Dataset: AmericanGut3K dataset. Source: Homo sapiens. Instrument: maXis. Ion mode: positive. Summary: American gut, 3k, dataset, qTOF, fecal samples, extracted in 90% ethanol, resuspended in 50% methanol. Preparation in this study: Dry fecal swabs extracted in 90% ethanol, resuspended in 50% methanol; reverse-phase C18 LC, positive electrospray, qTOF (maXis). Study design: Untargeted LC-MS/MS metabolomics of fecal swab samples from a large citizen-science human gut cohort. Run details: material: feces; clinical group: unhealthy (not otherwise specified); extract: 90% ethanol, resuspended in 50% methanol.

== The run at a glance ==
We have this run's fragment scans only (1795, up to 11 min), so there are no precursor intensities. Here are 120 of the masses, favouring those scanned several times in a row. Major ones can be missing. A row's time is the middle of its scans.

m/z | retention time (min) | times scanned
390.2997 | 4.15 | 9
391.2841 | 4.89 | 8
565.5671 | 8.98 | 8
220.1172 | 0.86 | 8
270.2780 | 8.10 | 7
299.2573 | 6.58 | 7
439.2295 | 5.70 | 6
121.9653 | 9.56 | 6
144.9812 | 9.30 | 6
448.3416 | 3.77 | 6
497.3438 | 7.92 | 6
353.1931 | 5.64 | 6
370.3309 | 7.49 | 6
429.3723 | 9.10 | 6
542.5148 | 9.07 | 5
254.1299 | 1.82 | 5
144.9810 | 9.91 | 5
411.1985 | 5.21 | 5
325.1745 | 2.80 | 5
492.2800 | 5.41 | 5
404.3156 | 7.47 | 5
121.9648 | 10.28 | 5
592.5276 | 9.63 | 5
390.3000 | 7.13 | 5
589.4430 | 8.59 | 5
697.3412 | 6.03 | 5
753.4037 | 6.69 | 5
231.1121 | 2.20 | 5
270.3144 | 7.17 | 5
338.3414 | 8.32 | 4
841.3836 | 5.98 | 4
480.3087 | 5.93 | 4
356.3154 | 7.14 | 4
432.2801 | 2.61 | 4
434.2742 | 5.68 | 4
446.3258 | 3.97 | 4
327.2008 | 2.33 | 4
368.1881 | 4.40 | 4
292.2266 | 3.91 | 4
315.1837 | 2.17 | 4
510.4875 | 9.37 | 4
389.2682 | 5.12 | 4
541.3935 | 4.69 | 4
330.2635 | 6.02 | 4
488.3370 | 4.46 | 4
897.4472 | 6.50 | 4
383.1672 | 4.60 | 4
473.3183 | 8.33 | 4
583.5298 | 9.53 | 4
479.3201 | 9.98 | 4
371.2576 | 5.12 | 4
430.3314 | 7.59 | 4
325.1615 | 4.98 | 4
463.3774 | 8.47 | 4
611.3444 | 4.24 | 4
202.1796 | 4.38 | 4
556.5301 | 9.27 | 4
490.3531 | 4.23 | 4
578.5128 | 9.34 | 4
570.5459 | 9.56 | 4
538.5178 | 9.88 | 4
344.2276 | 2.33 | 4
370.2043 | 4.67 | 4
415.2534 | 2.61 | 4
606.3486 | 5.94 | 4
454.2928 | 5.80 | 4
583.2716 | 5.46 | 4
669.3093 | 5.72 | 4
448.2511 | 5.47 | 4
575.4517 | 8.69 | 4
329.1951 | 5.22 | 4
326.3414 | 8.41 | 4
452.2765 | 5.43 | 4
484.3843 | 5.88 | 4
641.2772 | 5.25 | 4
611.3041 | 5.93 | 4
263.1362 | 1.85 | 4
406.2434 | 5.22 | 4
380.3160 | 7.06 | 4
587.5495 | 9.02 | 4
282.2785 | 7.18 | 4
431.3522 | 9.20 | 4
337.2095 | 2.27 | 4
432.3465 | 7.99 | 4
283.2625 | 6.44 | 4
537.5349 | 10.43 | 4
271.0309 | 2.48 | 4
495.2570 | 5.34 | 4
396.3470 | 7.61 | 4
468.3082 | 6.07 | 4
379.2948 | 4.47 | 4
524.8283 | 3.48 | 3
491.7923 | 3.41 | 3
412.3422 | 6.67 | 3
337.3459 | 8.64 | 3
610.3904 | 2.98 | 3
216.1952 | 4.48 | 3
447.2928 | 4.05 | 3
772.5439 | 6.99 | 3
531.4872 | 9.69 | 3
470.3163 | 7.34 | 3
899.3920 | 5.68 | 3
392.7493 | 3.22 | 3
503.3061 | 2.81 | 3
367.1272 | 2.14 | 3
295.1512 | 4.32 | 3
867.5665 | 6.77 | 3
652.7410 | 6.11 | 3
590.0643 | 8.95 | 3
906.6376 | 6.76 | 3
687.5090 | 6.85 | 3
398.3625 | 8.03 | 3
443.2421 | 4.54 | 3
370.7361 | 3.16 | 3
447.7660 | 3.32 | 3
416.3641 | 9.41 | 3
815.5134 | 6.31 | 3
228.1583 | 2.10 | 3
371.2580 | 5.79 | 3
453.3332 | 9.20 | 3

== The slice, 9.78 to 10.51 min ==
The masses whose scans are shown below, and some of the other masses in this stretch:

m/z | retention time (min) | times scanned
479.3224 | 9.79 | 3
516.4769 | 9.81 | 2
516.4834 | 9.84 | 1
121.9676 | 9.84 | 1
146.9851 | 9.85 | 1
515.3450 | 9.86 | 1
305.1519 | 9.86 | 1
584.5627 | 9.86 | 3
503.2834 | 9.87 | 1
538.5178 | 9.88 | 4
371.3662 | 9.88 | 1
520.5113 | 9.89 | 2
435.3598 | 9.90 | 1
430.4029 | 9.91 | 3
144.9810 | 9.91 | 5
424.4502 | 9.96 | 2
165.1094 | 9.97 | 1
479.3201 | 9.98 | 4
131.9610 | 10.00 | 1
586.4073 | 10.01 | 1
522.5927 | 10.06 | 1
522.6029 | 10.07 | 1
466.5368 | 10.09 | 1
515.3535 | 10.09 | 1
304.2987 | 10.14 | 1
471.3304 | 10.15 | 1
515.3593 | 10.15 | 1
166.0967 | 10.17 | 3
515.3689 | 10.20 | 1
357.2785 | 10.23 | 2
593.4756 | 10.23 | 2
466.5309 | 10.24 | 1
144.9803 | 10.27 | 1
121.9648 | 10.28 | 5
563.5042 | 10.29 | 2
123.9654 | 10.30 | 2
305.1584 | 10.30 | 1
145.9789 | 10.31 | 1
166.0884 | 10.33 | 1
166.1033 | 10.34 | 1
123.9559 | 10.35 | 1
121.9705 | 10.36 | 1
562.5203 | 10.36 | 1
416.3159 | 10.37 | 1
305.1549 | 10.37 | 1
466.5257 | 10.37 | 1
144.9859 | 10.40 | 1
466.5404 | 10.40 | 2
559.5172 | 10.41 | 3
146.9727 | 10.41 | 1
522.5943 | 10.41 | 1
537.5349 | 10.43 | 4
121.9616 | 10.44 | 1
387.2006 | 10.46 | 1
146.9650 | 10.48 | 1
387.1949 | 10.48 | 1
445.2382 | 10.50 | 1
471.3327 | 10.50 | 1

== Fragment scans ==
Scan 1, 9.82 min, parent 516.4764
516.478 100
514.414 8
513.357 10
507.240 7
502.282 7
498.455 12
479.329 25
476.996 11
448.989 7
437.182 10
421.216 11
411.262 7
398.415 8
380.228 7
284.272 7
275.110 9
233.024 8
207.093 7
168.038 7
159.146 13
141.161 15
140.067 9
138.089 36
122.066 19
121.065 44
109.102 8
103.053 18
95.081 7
Composition C34H62NO2+; not identified further.

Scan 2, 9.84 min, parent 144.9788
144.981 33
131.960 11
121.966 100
Likely inorganic or metal-containing ion. A better scan would help confirm this. (p = 0.78)

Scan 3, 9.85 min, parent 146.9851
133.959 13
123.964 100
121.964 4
Likely inorganic or metal-containing ion. (p = 0.80)

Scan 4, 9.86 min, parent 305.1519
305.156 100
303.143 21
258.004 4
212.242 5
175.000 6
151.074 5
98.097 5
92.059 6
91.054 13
Low-mass fragments fit 98.097 C6H12N+, 91.054 C7H7+. No formula scored well. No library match.

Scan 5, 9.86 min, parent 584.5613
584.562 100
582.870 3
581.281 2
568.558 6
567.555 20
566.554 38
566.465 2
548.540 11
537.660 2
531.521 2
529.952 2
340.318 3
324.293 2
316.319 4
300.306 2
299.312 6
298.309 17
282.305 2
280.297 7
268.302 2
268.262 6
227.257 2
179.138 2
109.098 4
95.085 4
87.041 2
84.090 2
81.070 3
Composition C36H74NO4+; not identified further. A better scan would help confirm this.

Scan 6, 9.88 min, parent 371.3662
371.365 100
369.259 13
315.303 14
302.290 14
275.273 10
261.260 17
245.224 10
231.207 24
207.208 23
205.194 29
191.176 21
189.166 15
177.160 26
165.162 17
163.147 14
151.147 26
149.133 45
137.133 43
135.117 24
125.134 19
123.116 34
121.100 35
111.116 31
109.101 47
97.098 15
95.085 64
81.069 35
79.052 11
Composition C27H47+; not identified further. (p = 1.00). Class: Steroids and steroid derivatives.
Peak assignments:
81.069 C6H9+
95.085 C7H11+
109.101 C8H13+
111.116 C8H15+
121.100 C9H13+
123.116 C9H15+
135.117 C10H15+
137.133 C10H17+
151.147 C11H19+
205.194 C15H25+
275.273 C20H35+ loss of C7H12
315.303 C23H39+ loss of C4H8
371.365 C27H47+ precursor

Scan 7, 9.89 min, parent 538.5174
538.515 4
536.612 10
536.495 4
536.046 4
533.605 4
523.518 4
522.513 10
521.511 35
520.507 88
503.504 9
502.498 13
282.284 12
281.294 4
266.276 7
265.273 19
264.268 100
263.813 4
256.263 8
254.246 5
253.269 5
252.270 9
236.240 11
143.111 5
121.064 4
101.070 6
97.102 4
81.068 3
Likely the lipid Cer 34:1;O2 (C34H67NO3, [M+H]+). A better scan would help confirm this. (p = 0.83).
Peak assignments:
256.263 C16H34NO+
264.268 C18H34N+
502.498 C34H64NO+ loss of 2 H2O
520.507 C34H66NO2+ loss of H2O
538.515 C34H68NO3+ precursor

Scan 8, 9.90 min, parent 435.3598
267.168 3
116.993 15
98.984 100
Tentatively Tris(2-ethylhexyl)phosphate, CCCCC(CC)COP(=O)(OCC(CC)CCCC)OCC(CC)CCCC (C24H51O4P, [M+H]+). (p = 0.68).
Structure candidates for C24H51O4P [M+H]+, most likely first:
0.68 Tris(2-ethylhexyl)phosphate, CCCCC(CC)COP(=O)(OCC(CC)CCCC)OCC(CC)CCCC
0.05 dodecyl dihexyl phosphate, CCCCCCCCCCCCOP(=O)(OCCCCCC)OCCCCCC
0.27 not listed
Peak assignments:
98.984 H4O4P+

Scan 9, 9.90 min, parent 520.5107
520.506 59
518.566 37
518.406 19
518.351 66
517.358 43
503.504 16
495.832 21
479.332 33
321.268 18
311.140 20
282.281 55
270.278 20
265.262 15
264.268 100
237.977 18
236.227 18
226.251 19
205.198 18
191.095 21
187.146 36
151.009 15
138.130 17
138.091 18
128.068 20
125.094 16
Composition C34H66NO2+; not identified further. A better scan would help confirm this.

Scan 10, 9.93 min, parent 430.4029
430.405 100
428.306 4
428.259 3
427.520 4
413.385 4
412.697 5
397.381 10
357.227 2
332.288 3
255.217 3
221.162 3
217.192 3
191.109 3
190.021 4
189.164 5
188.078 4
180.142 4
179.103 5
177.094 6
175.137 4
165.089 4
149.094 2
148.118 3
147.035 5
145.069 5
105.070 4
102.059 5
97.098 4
Best ion formula, uncertain: C29H52NO+.

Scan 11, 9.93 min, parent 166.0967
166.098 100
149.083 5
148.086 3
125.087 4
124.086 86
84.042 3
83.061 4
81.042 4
Likely formula C8H11N3O ([M+H]+, ion C8H12N3O+). A better scan would help confirm this. (p = 0.84).
Structure candidates for C8H11N3O [M+H]+, most likely first:
0.06 N-(2,5-dimethylpyrimidin-4-yl)acetamide, CC(=O)Nc1nc(C)ncc1C (in silico)
0.05 N-(2,6-dimethylpyrimidin-4-yl)acetamide, CC(=O)Nc1cc(C)nc(C)n1 (in silico)
0.05 N-(4,6-dimethylpyrimidin-2-yl)acetamide, CC(=O)Nc1nc(C)cc(C)n1
0.84 not listed
Peak assignments:
83.061 C4H7N2+ loss of C4H5NO
124.086 C6H10N3+ loss of C2H2O
166.098 C8H12N3O+ precursor

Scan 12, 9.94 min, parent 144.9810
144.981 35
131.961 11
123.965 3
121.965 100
Likely inorganic or metal-containing ion. (p = 0.80)

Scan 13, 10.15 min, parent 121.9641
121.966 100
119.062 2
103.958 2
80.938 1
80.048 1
Likely inorganic or metal-containing ion. A better scan would help confirm this. (p = 0.72)

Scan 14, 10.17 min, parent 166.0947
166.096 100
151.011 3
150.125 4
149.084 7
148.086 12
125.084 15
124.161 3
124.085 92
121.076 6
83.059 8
Low-mass fragments fit 148.086 C8H10N3+, 83.059 C4H7N2+. No formula scored well. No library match.

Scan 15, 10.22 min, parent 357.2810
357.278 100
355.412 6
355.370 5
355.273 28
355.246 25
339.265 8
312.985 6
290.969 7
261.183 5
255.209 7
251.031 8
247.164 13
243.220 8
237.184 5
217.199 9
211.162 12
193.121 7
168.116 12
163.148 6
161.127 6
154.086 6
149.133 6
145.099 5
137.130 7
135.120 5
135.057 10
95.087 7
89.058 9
Low-mass fragments fit 154.086 C8H12NO2+. No formula scored well. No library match.

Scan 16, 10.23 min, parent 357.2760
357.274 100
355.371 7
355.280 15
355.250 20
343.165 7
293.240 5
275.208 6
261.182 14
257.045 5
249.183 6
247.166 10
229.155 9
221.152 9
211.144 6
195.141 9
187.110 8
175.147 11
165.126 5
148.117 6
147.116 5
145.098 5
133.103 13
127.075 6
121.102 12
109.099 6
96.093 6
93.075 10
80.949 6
Low-mass fragments fit 147.116 C11H15+. No formula scored well. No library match.

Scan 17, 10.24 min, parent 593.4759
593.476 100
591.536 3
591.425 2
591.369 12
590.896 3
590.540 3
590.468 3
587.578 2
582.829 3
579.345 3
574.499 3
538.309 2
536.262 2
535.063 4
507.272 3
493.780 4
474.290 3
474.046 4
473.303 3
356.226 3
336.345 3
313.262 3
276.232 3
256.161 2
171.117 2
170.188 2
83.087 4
Best ion formula, uncertain: C36H65O6+. A better scan would help confirm this.

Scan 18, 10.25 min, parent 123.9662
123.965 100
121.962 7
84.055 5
Likely inorganic or metal-containing ion. A better scan would help confirm this. (p = 0.73)

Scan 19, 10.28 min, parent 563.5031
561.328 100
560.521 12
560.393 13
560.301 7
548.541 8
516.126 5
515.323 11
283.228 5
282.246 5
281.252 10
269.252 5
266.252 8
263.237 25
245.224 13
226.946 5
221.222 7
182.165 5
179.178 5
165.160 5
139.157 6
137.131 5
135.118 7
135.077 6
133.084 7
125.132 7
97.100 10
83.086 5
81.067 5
Best ion formula, uncertain: C36H67O4+. Much of the strong signal is not assigned to this ion.

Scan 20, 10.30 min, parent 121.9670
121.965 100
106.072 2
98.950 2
Likely inorganic or metal-containing ion. A better scan would help confirm this. (p = 0.78)

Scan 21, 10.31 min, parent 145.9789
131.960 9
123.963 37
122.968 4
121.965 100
Likely inorganic or metal-containing ion. (p = 0.80)

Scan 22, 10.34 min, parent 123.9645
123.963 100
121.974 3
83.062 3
Likely inorganic or metal-containing ion. A better scan would help confirm this. (p = 0.76)

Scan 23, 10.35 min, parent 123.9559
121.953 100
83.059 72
Likely inorganic or metal-containing ion. A better scan would help confirm this. (p = 0.76)

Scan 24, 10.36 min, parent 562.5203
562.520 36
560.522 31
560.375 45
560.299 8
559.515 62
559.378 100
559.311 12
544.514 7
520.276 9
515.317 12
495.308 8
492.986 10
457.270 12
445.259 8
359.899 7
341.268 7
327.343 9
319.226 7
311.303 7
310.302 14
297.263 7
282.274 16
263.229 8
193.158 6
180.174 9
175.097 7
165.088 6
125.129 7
Best ion formula, uncertain: C36H68NO3+. A better scan would help confirm this. Much of the strong signal is not assigned to this ion.

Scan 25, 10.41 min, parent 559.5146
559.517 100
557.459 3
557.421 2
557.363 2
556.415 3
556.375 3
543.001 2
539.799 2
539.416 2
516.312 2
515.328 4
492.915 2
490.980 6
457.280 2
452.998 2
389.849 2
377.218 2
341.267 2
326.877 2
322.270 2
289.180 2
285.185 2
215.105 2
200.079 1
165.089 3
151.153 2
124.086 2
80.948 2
Best ion formula, uncertain: C34H68N2NaO2+. This ion alone may not settle the call.

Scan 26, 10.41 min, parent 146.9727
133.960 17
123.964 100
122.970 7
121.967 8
Likely inorganic or metal-containing ion. (p = 0.80)

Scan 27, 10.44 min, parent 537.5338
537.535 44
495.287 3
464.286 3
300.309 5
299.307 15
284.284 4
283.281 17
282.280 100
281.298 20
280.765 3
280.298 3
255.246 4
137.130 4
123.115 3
Composition C34H69N2O2+; not identified further. A better scan would help confirm this.

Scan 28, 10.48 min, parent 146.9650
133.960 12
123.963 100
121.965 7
Likely inorganic or metal-containing ion. (p = 0.80)

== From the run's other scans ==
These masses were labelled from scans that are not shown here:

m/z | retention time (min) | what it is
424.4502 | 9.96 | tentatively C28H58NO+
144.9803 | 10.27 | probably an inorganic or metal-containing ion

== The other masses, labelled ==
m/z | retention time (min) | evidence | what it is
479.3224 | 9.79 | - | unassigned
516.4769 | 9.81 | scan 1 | probably C34H62NO2+
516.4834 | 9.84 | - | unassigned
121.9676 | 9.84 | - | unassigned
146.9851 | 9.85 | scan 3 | probably an inorganic or metal-containing ion
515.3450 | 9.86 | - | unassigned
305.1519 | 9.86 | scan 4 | unassigned
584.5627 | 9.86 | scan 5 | probably C36H74NO4+
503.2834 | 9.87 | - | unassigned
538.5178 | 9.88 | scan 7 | likely Cer 34:1;O2, C34H67NO3 [M+H]+
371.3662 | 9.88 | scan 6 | C27H47+
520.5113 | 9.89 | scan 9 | probably C34H66NO2+
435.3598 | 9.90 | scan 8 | tentatively Tris(2-ethylhexyl)phosphate, C24H51O4P [M+H]+, usually a lab contaminant
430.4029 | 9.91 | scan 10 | tentatively C29H52NO+
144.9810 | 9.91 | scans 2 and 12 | probably an inorganic or metal-containing ion
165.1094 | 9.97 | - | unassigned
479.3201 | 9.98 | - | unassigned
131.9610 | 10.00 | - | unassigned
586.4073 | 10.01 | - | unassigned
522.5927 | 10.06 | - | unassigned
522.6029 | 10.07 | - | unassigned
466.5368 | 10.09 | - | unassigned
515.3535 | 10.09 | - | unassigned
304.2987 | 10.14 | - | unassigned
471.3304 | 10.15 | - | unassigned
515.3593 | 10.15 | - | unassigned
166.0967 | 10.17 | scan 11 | probably C8H11N3O [M+H]+
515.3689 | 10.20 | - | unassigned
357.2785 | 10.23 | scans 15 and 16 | unassigned
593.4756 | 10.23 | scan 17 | tentatively C36H65O6+
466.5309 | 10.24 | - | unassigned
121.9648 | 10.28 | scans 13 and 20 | probably an inorganic or metal-containing ion
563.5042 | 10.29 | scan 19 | tentatively C36H67O4+ (the spectrum may be mixed)
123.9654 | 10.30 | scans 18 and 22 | probably an inorganic or metal-containing ion
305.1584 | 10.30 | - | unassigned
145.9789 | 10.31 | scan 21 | probably an inorganic or metal-containing ion
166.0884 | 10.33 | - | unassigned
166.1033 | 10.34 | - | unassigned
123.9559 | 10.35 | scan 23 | probably an inorganic or metal-containing ion
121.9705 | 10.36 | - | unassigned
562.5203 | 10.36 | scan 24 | tentatively C36H68NO3+ (the spectrum may be mixed)
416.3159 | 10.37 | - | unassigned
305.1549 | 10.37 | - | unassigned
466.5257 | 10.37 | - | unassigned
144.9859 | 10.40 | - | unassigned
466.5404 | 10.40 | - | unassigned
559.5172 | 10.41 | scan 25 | tentatively C34H68N2NaO2+
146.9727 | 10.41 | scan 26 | probably an inorganic or metal-containing ion
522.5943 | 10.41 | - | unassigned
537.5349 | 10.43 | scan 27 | probably C34H69N2O2+
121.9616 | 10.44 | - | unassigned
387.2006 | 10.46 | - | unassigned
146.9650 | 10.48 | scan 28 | probably an inorganic or metal-containing ion
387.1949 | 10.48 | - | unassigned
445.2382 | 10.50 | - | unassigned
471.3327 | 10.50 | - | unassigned